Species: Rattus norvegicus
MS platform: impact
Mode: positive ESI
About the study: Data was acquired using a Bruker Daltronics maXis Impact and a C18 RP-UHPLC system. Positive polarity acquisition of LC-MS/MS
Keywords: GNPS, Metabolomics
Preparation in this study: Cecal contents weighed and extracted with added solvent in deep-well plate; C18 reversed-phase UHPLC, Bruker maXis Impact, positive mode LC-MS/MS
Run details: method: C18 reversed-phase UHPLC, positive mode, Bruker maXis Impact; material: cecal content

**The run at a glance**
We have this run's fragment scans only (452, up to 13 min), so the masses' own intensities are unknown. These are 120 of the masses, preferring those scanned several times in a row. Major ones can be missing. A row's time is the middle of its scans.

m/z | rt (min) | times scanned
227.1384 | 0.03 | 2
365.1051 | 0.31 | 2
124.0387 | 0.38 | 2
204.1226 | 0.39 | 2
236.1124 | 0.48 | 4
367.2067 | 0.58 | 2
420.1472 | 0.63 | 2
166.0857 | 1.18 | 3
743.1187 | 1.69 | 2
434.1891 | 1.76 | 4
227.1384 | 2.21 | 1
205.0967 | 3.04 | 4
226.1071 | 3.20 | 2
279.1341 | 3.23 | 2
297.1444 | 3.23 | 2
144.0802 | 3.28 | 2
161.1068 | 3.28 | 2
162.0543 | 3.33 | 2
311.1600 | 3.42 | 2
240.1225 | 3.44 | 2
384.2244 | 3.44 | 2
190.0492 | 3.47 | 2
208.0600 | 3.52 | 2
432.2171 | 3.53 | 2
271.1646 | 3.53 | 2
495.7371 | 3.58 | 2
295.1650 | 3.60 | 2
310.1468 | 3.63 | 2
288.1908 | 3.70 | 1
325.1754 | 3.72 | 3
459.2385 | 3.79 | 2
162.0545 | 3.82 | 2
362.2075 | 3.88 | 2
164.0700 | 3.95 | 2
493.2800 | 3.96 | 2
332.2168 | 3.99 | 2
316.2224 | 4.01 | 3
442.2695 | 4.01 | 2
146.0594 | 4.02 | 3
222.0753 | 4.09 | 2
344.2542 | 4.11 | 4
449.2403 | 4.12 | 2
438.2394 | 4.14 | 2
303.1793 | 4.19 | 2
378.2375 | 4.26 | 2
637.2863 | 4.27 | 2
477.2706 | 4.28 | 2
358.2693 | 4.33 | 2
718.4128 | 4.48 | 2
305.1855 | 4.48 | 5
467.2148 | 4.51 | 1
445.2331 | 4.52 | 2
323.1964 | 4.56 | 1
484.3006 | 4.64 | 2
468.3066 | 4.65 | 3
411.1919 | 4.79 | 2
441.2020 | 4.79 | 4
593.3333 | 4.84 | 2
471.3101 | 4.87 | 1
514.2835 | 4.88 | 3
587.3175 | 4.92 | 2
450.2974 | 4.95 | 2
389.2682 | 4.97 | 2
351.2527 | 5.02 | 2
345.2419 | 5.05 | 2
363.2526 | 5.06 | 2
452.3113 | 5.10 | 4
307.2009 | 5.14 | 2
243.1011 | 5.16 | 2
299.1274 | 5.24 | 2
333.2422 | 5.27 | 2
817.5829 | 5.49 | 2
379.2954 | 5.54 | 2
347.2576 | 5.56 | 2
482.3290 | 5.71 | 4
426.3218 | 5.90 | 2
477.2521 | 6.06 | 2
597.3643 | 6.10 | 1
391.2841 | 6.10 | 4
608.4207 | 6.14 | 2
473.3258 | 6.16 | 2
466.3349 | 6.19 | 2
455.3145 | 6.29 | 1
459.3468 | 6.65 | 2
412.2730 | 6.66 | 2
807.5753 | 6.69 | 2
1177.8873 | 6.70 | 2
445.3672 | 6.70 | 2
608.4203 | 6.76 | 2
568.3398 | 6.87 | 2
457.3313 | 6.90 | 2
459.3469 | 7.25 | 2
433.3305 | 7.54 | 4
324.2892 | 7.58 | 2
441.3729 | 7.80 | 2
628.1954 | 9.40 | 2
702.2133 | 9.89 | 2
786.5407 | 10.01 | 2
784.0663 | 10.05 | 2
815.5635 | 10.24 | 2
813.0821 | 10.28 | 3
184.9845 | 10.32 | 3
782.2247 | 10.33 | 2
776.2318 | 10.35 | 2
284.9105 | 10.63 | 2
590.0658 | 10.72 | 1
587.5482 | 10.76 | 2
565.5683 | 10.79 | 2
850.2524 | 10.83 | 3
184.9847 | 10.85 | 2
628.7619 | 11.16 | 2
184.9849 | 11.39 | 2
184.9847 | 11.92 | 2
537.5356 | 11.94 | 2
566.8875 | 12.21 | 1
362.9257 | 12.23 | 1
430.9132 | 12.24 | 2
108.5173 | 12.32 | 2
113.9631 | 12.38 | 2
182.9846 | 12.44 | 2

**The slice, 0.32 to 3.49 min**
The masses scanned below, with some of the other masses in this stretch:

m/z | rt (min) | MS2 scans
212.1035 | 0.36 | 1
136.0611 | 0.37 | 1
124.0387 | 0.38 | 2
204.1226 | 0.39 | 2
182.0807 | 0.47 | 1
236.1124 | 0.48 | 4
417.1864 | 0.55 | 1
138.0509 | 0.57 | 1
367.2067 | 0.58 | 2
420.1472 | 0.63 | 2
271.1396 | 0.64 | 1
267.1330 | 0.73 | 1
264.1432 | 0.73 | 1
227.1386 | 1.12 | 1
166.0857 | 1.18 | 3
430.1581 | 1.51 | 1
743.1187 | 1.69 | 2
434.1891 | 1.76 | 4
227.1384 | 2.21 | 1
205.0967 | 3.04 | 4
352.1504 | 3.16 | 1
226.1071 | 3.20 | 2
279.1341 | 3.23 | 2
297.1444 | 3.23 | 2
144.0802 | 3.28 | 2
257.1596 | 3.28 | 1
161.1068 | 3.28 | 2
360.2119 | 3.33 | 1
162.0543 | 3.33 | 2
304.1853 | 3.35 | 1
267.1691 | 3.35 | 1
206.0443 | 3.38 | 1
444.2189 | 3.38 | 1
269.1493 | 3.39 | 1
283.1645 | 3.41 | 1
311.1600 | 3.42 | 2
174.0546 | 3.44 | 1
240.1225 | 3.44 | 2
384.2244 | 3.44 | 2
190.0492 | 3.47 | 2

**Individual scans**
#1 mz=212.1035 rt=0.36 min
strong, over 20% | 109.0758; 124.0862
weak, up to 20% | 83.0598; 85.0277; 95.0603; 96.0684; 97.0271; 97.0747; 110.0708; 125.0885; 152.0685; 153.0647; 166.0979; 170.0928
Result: Tentatively N-Acetyl-1-methyl-histidine, CC(=O)NC(Cc1cn(C)cn1)C(=O)O (C9H13N3O3, [M+H]+). Confidence 0.50. Likely class: Carboxylic acids and derivatives.
Ranked candidates for C9H13N3O3 [M+H]+: N-Acetyl-1-methyl-histidine, CC(=O)NC(Cc1cn(C)cn1)C(=O)O: 0.50; N-Acetyl-3-methylhistidine, CC(=O)NC(Cc1cncn1C)C(=O)O: 0.05; something else: 0.45
Fragment ions: 166.0979 C8H12N3O+; 153.0647 C7H9N2O2+; 124.0862 C6H10N3+; 110.0708 C5H8N3+; 109.0758 C6H9N2+; 97.0747 C5H9N2+; 97.0271 C5H5O2+; 95.0603 C5H7N2+; 85.0277 C4H5O2+; 83.0598 C4H7N2+

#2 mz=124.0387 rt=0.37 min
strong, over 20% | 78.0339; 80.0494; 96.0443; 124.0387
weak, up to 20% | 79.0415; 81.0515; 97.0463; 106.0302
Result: Likely nicotinic acid, O=C(O)c1cccnc1 (C6H5NO2, [M+H]+). Confidence 0.89. Likely class: Pyridines and derivatives.
Ranked candidates for C6H5NO2 [M+H]+: nicotinic acid, O=C(O)c1cccnc1: 0.89; something else: 0.11
Fragment ions: 124.0387 C6H6NO2+ (precursor); 96.0443 C5H6NO+; 80.0494 C5H6N+; 79.0415 C5H5N+•; 78.0339 C5H4N+

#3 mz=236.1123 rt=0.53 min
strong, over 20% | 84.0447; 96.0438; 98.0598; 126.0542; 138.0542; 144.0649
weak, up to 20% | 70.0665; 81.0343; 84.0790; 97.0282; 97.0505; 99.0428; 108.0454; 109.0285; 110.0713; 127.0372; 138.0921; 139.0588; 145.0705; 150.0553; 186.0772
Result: Tentatively Methyl 2-acetamido-2-deoxy-glucopyranoside, COC1OC(CO)C(O)C(O)C1NC(C)=O (C9H17NO6, [M+H]+). Confidence 0.53. Likely class: Organooxygen compounds.
Ranked candidates for C9H17NO6 [M+H]+: Methyl 2-acetamido-2-deoxy-glucopyranoside, COC1OC(CO)C(O)C(O)C1NC(C)=O: 0.53; COC1C(O)C(CO)OC(O)C1NC(C)=O: 0.12; something else: 0.35
Fragment ions: 150.0553 C8H8NO2+; 144.0649 C6H10NO3+; 138.0542 C7H8NO2+; 126.0542 C6H8NO2+; 109.0285 C6H5O2+; 99.0428 C5H7O2+; 98.0598 C5H8NO+; 97.0282 C5H5O2+; 96.0438 C5H6NO+; 84.0447 C4H6NO+; 81.0343 C5H5O+

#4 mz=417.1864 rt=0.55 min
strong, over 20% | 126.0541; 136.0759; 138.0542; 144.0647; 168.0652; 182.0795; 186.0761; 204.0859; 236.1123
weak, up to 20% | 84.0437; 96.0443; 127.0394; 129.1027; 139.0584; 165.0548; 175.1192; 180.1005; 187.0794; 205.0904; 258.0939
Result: Fragments with one fitting formula: 144.0647 C6H10NO3+, 136.0759 C8H10NO+, 127.0394 C6H7O3+. Formula candidates: C18H29N2O9+, score 0.24.

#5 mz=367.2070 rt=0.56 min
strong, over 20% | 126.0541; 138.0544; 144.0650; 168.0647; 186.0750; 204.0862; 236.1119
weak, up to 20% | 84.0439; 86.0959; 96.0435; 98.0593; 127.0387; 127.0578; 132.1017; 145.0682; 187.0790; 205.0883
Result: Fragments with one fitting formula: 144.0650 C6H10NO3+, 84.0439 C4H6NO+. Formula candidates: C15H31N2O8+, score 0.25.

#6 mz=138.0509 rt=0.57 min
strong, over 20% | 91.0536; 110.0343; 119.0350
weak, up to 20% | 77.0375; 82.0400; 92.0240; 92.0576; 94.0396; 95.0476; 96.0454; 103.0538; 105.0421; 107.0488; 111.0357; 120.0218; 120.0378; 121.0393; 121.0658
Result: Fragments with one fitting formula: 91.0536 C7H7+.

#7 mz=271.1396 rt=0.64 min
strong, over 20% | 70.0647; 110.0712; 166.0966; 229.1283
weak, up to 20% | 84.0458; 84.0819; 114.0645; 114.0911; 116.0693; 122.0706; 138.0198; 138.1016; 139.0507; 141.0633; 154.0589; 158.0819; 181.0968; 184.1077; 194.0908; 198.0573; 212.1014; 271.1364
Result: C11H19N4O4+; most likely C11H18N4O4 as [M+H]+. No structure assigned. Confidence 0.88. Likely class: Carboxylic acids and derivatives.
Ranked candidates for C11H18N4O4 [M+H]+: CC(=O)NC(CCCNc1nc(O)c(C)[nH]1)C(=O)O: 0.50; something else: 0.50
Fragment ions: 271.1364 C11H19N4O4+ (precursor); 229.1283 C9H17N4O3+; 212.1014 C9H14N3O3+; 194.0908 C9H12N3O2+; 184.1077 C8H14N3O2+; 181.0968 C9H13N2O2+; 166.0966 C8H12N3O+; 139.0507 C6H7N2O2+; 138.1016 C7H12N3+; 122.0706 C6H8N3+; 116.0693 C5H10NO2+; 114.0911 C6H12NO+; 110.0712 C5H8N3+; 70.0647 C4H8N+

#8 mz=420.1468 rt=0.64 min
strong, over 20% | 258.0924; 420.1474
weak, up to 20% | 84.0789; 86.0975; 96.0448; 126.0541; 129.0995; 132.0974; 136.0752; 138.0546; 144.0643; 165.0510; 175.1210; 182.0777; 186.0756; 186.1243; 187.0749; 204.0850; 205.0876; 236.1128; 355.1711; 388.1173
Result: Ion formula probably C15H27NNaO11+. Confidence 0.56.
Ranked candidates for C15H27NO11 [M+Na]+: COC1OC(CO)C(O)C(OC2OC(CO)C(O)C(O)C2O)C1NC(C)=O: 0.16; beta-Galp-(1->4)-GlcpNAc-OMe, COC1OC(CO)C(OC2OC(CO)C(O)C(O)C2O)C(O)C1NC(C)=O: 0.06; COCC1OC(O)C(NC(C)=O)C(OC2OC(CO)C(O)C(O)C2O)C1O: 0.05; COCC1OC(O)C(NC(C)=O)C(O)C1OC1OC(CO)C(O)C(O)C1O: 0.04; something else: 0.69
Fragment ions: 420.1474 C15H27NNaO11+ (precursor); 388.1173 C14H23NNaO10+; 258.0924 C9H17NNaO6+; 236.1128 C9H18NO6+; 187.0749 C12H11O2+; 186.1243 C11H17NNa+; 186.0756 C8H12NO4+; 182.0777 C7H13NNaO3+; 165.0510 C7H10NaO3+; 144.0643 C6H10NO3+; 138.0546 C7H8NO2+; 136.0752 C8H10NO+; 126.0541 C6H8NO2+; 96.0448 C5H6NO+

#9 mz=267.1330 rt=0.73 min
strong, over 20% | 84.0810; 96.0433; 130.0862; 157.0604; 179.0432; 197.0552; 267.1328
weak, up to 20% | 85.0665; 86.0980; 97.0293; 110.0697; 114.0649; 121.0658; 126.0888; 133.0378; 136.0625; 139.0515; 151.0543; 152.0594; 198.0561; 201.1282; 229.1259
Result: Fragments with one fitting formula: 84.0810 C5H10N+. Formula candidates: C13H19N2O4+, score 0.48.

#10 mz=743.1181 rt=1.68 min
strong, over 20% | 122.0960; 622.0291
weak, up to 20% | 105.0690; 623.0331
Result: Fragments with one fitting formula: 122.0960 C8H12N+, 105.0690 C8H9+.

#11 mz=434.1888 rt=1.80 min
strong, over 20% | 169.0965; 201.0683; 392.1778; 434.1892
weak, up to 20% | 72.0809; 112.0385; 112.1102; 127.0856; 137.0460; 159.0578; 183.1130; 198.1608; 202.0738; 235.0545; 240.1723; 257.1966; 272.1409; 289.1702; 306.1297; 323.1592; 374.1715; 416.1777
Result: C17H32N5O4S2+; most likely C17H31N5O4S2 as [M+H]+. No structure assigned. A better scan would help confirm this. Confidence 0.81.
Fragment ions: 434.1892 C17H32N5O4S2+ (precursor); 416.1777 C17H30N5O3S2+; 392.1778 C15H30N5O3S2+; 306.1297 C12H24N3O2S2+; 272.1409 C12H22N3O2S+; 257.1966 C12H25N4O2+; 183.1130 C9H15N2O2+; 169.0965 C8H13N2O2+; 159.0578 C6H11N2OS+; 137.0460 C5H5N4O+; 127.0856 C6H11N2O+; 112.0385 C5H6NO2+; 72.0809 C4H10N+

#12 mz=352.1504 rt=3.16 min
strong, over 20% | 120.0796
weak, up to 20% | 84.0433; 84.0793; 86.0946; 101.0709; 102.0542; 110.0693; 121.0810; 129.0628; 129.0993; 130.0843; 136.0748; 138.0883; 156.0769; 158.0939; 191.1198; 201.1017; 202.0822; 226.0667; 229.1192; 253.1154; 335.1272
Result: Ion formula probably C16H22N3O6+. This spectrum alone may not be enough to confirm it. Confidence 0.65.
Ranked candidates for C16H21N3O6 [M+H]+: Phe-Glu-Gly, NC(Cc1ccccc1)C(=O)NC(CCC(=O)O)C(=O)NCC(=O)O: 0.40; something else: 0.60
Fragment ions: 202.0822 C7H12N3O4+; 201.1017 C12H13N2O+; 156.0769 C6H10N3O2+; 136.0748 C8H10NO+; 120.0796 C8H10N+; 102.0542 C4H8NO2+; 101.0709 C4H9N2O+; 84.0793 C5H10N+; 84.0433 C4H6NO+

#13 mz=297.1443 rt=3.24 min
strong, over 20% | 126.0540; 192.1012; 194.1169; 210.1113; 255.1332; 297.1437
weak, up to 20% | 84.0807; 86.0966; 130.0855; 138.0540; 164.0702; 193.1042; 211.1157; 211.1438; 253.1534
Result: C14H21N2O5+; most likely C14H20N2O5 as [M+H]+. No structure assigned. Confidence 0.96. Likely class: Carboxylic acids and derivatives.
Ranked candidates for C14H20N2O5 [M+H]+: CC(=O)NC(CCCCn1cc(O)c(=O)cc1C)C(=O)O (in silico): 0.07; CC(=O)NC(CCCCn1ccc(=O)c(O)c1C)C(=O)O (in silico): 0.05; CC(=O)NC(CCCCNCC(=O)c1ccco1)C(=O)O (in silico): 0.04; something else: 0.84
Fragment ions: 297.1437 C14H21N2O5+ (precursor); 255.1332 C12H19N2O4+; 253.1534 C13H21N2O3+; 211.1438 C11H19N2O2+; 210.1113 C11H16NO3+; 194.1169 C11H16NO2+; 192.1012 C11H14NO2+; 164.0702 C9H10NO2+; 138.0540 C7H8NO2+; 130.0855 C6H12NO2+; 126.0540 C6H8NO2+; 86.0966 C5H12N+; 84.0807 C5H10N+

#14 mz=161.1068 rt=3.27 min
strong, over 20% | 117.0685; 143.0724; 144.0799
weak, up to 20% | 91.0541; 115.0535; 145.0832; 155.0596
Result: Likely Tryptamine, NCCc1c[nH]c2ccccc12 (C10H12N2, [M+H]+). Confidence 0.83. Likely class: Indoles and derivatives.
Ranked candidates for C10H12N2 [M+H]+: Tryptamine, NCCc1c[nH]c2ccccc12: 0.83; something else: 0.17
Fragment ions: 144.0799 C10H10N+; 143.0724 C10H9N+•; 117.0685 C9H9+; 115.0535 C9H7+; 91.0541 C7H7+

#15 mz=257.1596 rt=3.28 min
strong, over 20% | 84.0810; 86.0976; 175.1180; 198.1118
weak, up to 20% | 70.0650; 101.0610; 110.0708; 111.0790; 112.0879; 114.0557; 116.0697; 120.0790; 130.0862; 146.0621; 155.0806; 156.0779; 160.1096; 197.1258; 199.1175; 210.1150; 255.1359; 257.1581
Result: Fragments with one fitting formula: 116.0697 C5H10NO2+, 114.0557 C5H8NO2+, 84.0810 C5H10N+, 70.0650 C4H8N+. Formula candidates: C11H21N4O3+, score 0.14.

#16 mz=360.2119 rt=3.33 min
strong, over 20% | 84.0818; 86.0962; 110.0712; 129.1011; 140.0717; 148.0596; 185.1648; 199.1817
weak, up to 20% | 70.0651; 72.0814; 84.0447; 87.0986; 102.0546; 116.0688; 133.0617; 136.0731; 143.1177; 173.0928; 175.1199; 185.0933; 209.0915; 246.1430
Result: Ion formula probably C16H30N3O6+. Confidence 0.52.
Ranked candidates for C16H29N3O6 [M+H]+: Ile-Val-Glu, CCC(C)C(N)C(=O)NC(C(=O)NC(CCC(=O)O)C(=O)O)C(C)C: 0.15; Leu-Val-Glu, CC(C)CC(N)C(=O)NC(C(=O)NC(CCC(=O)O)C(=O)O)C(C)C: 0.08; Leu-Glu-Val, CC(C)CC(N)C(=O)NC(CCC(=O)O)C(=O)NC(C(=O)O)C(C)C: 0.07; Ile-Glu-Val, CCC(C)C(N)C(=O)NC(CCC(=O)O)C(=O)NC(C(=O)O)C(C)C: 0.05; something else: 0.65
Fragment ions: 246.1430 C10H20N3O4+; 185.1648 C10H21N2O+; 185.0933 C11H11N3+•; 173.0928 C10H11N3+•; 148.0596 C5H10NO4+; 143.1177 C7H15N2O+; 129.1011 C6H13N2O+; 110.0712 C5H8N3+; 102.0546 C4H8NO2+; 86.0962 C5H12N+; 84.0447 C4H6NO+; 72.0814 C4H10N+; 70.0651 C4H8N+

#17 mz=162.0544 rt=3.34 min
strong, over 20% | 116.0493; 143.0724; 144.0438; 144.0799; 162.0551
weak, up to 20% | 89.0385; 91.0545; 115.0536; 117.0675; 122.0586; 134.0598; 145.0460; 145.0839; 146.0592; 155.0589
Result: C9H8NO2+; most likely C9H7NO2 as [M+H]+. No structure assigned.

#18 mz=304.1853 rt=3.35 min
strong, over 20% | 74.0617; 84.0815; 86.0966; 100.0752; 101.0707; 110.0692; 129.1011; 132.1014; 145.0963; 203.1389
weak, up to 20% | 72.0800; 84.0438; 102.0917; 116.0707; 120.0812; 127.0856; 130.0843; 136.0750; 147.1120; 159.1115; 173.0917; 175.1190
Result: C13H26N3O5+; most likely C13H25N3O5 as [M+H]+. No structure assigned. Confidence 0.86.
Ranked candidates for C13H25N3O5 [M+H]+: Thr-Ala-Leu, CC(C)CC(NC(=O)C(C)NC(=O)C(N)C(C)O)C(=O)O: 0.10; Thr-Ala-Ile, CCC(C)C(NC(=O)C(C)NC(=O)C(N)C(C)O)C(=O)O: 0.10; something else: 0.80
Fragment ions: 203.1389 C9H19N2O3+; 173.0917 C7H13N2O3+; 159.1115 C7H15N2O2+; 147.1120 C6H15N2O2+; 145.0963 C6H13N2O2+; 136.0750 C8H10NO+; 132.1014 C6H14NO2+; 129.1011 C6H13N2O+; 127.0856 C6H11N2O+; 120.0812 C8H10N+; 116.0707 C5H10NO2+; 102.0917 C5H12NO+; 101.0707 C4H9N2O+; 100.0752 C5H10NO+; 86.0966 C5H12N+; 84.0815 C5H10N+; 84.0438 C4H6NO+; 72.0800 C4H10N+

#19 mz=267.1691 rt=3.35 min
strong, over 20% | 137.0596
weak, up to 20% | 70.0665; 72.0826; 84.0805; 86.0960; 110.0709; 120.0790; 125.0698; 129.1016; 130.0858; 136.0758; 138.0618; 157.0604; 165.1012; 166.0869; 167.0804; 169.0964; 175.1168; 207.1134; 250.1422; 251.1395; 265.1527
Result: C14H23N2O3+; most likely C14H22N2O3 as [M+H]+. No structure assigned. Confidence 0.76.
Ranked candidates for C14H22N2O3 [M+H]+: 6-amino-N-[2-(3,4-dihydroxyphenyl)ethyl]hexanamide, NCCCCCC(=O)NCCc1ccc(O)c(O)c1: 0.16; COc1cc(CCC(=O)NCCCCN)ccc1O: 0.03; something else: 0.81
Fragment ions: 251.1395 C13H19N2O3+; 250.1422 C14H20NO3+; 207.1134 C11H15N2O2+; 169.0964 C8H13N2O2+; 167.0804 C8H11N2O2+; 166.0869 C9H12NO2+; 165.1012 C9H13N2O+; 157.0604 C6H9N2O3+; 137.0596 C8H9O2+; 136.0758 C8H10NO+; 130.0858 C6H12NO2+; 129.1016 C6H13N2O+; 125.0698 C6H9N2O+; 86.0960 C5H12N+; 84.0805 C5H10N+

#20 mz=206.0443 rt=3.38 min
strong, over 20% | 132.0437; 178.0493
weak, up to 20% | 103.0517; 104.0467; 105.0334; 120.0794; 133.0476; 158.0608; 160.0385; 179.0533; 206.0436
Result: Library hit: xanthurenic acid; C10H7NO4; [M+H]+; c1(C(=O)O)cc(=O)c2cccc(O)c2[nH]1. Belongs to Organoheterocyclic compounds > Quinolines and derivatives.
Fragment ions: 206.0436 C10H8NO4+ (precursor); 178.0493 C9H8NO3+; 160.0385 C9H6NO2+; 132.0437 C8H6NO+

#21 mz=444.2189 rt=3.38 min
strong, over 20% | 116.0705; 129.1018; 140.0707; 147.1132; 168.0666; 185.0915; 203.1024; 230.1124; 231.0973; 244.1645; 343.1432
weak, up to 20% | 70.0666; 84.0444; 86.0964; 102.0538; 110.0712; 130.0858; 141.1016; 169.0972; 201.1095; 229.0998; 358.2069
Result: Fragments with one fitting formula: 140.0707 C7H10NO2+, 116.0705 C5H10NO2+, 102.0538 C4H8NO2+, 86.0964 C5H12N+, 84.0444 C4H6NO+.

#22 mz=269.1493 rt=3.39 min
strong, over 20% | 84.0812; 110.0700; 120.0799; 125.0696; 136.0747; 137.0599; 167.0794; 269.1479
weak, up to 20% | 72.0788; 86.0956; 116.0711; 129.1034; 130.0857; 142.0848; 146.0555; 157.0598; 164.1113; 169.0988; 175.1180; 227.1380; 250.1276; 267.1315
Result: C13H21N2O4+; most likely C13H20N2O4 as [M+H]+. No structure assigned. Confidence 0.84.
Fragment ions: 269.1479 C13H21N2O4+ (precursor); 227.1380 C11H19N2O3+; 157.0598 C6H9N2O3+; 142.0848 C7H12NO2+; 137.0599 C8H9O2+; 136.0747 C8H10NO+; 130.0857 C6H12NO2+; 125.0696 C6H9N2O+; 120.0799 C8H10N+; 116.0711 C5H10NO2+; 86.0956 C5H12N+; 84.0812 C5H10N+

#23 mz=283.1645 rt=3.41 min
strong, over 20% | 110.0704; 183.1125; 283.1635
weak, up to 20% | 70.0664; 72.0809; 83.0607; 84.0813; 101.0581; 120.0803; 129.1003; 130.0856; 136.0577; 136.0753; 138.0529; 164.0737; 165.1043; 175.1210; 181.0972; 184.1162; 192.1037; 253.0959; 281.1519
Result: Formula candidates: C14H23N2O4+, score 0.73. The first would be C14H22N2O4 as [M+H]+. Assuming C14H23N2O4+: assigned ions: 183.1125 C9H15N2O2+, 181.0972 C9H13N2O2+, 136.0753 C8H10NO+, 130.0856 C6H12NO2+, 120.0803 C8H10N+, 84.0813 C5H10N+, 83.0607 C4H7N2+, 72.0809 C4H10N+.

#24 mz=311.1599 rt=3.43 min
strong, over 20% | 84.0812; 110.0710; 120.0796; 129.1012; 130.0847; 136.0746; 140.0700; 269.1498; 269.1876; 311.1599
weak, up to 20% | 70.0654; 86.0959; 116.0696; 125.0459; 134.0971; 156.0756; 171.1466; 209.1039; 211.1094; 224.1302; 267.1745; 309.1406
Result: Ion formula probably C15H23N2O5+. A better scan would help confirm this. Confidence 0.72.
Fragment ions: 311.1599 C15H23N2O5+ (precursor); 269.1498 C13H21N2O4+; 209.1039 C11H15NO3+•; 140.0700 C7H10NO2+; 136.0746 C8H10NO+; 134.0971 C9H12N+; 130.0847 C6H12NO2+; 129.1012 C6H13N2O+; 125.0459 C6H7NO2+•; 120.0796 C8H10N+; 116.0696 C5H10NO2+; 86.0959 C5H12N+; 84.0812 C5H10N+; 70.0654 C4H8N+

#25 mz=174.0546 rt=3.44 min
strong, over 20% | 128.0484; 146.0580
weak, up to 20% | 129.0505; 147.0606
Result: Tentatively 2-quinolinecarboxylic acid, O=C(O)c1ccc2ccccc2n1 (C10H7NO2, [M+H]+). A better scan would help confirm this. Confidence 0.59.
Ranked candidates for C10H7NO2 [M+H]+: 2-quinolinecarboxylic acid, O=C(O)c1ccc2ccccc2n1: 0.59; something else: 0.41
Fragment ions: 128.0484 C9H6N+

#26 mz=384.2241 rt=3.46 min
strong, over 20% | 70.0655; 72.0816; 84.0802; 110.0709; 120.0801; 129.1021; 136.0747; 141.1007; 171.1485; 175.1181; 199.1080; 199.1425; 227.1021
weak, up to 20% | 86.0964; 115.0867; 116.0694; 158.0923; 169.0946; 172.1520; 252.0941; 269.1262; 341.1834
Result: Fragments with one fitting formula: 120.0801 C8H10N+, 116.0694 C5H10NO2+, 115.0867 C5H11N2O+, 86.0964 C5H12N+, 84.0802 C5H10N+, 72.0816 C4H10N+, 70.0655 C4H8N+.

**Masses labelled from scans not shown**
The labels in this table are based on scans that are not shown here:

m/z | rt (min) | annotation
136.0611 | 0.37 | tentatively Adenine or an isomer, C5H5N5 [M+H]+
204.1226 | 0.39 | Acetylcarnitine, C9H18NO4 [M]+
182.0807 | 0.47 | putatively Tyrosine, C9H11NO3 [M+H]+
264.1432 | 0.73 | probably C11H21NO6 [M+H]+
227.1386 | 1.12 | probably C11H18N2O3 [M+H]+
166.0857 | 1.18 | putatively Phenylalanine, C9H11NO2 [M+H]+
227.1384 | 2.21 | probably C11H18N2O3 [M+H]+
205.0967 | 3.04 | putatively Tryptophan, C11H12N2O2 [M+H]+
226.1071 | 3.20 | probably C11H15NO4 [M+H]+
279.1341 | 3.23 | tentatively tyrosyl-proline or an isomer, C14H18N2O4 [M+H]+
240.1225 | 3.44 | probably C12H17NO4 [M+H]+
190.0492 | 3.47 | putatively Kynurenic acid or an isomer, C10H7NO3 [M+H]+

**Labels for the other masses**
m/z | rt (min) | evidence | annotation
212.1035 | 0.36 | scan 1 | tentatively N-Acetyl-1-methyl-histidine, C9H13N3O3 [M+H]+
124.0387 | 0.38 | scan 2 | likely nicotinic acid, C6H5NO2 [M+H]+
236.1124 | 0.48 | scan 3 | tentatively Methyl 2-acetamido-2-deoxy-glucopyranoside, C9H17NO6 [M+H]+
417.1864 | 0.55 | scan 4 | not assigned
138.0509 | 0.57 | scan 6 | not assigned
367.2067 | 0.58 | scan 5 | not assigned
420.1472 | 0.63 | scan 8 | tentatively C15H27NNaO11+
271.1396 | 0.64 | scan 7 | probably C11H18N4O4 [M+H]+
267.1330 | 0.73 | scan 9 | not assigned
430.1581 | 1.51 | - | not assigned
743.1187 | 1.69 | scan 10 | not assigned
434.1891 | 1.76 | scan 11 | probably C17H31N5O4S2 [M+H]+
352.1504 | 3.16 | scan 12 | tentatively C16H22N3O6+
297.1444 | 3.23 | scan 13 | probably C14H20N2O5 [M+H]+
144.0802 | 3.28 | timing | probably [M+H-NH3]+ of the molecule that gives 161.1068 (likely Tryptamine)
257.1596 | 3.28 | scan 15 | not assigned
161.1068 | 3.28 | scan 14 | likely Tryptamine, C10H12N2 [M+H]+
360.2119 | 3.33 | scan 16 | tentatively C16H30N3O6+
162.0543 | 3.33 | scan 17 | probably C9H7NO2 [M+H]+
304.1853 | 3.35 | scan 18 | probably C13H25N3O5 [M+H]+
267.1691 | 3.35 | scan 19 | probably C14H22N2O3 [M+H]+
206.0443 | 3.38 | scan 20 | putatively xanthurenic acid, C10H7NO4 [M+H]+
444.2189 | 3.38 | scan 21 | not assigned
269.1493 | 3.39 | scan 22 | probably C13H20N2O4 [M+H]+
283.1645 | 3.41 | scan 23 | not assigned
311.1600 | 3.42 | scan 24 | tentatively C15H23N2O5+
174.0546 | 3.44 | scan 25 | tentatively 2-quinolinecarboxylic acid, C10H7NO2 [M+H]+
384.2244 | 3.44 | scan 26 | not assigned

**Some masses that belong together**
- At 3.28 min, 2 masses probably come from one molecule, likely Tryptamine (C10H12N2): 161.1068 [M+H]+ and 144.0802 [M+H-NH3]+.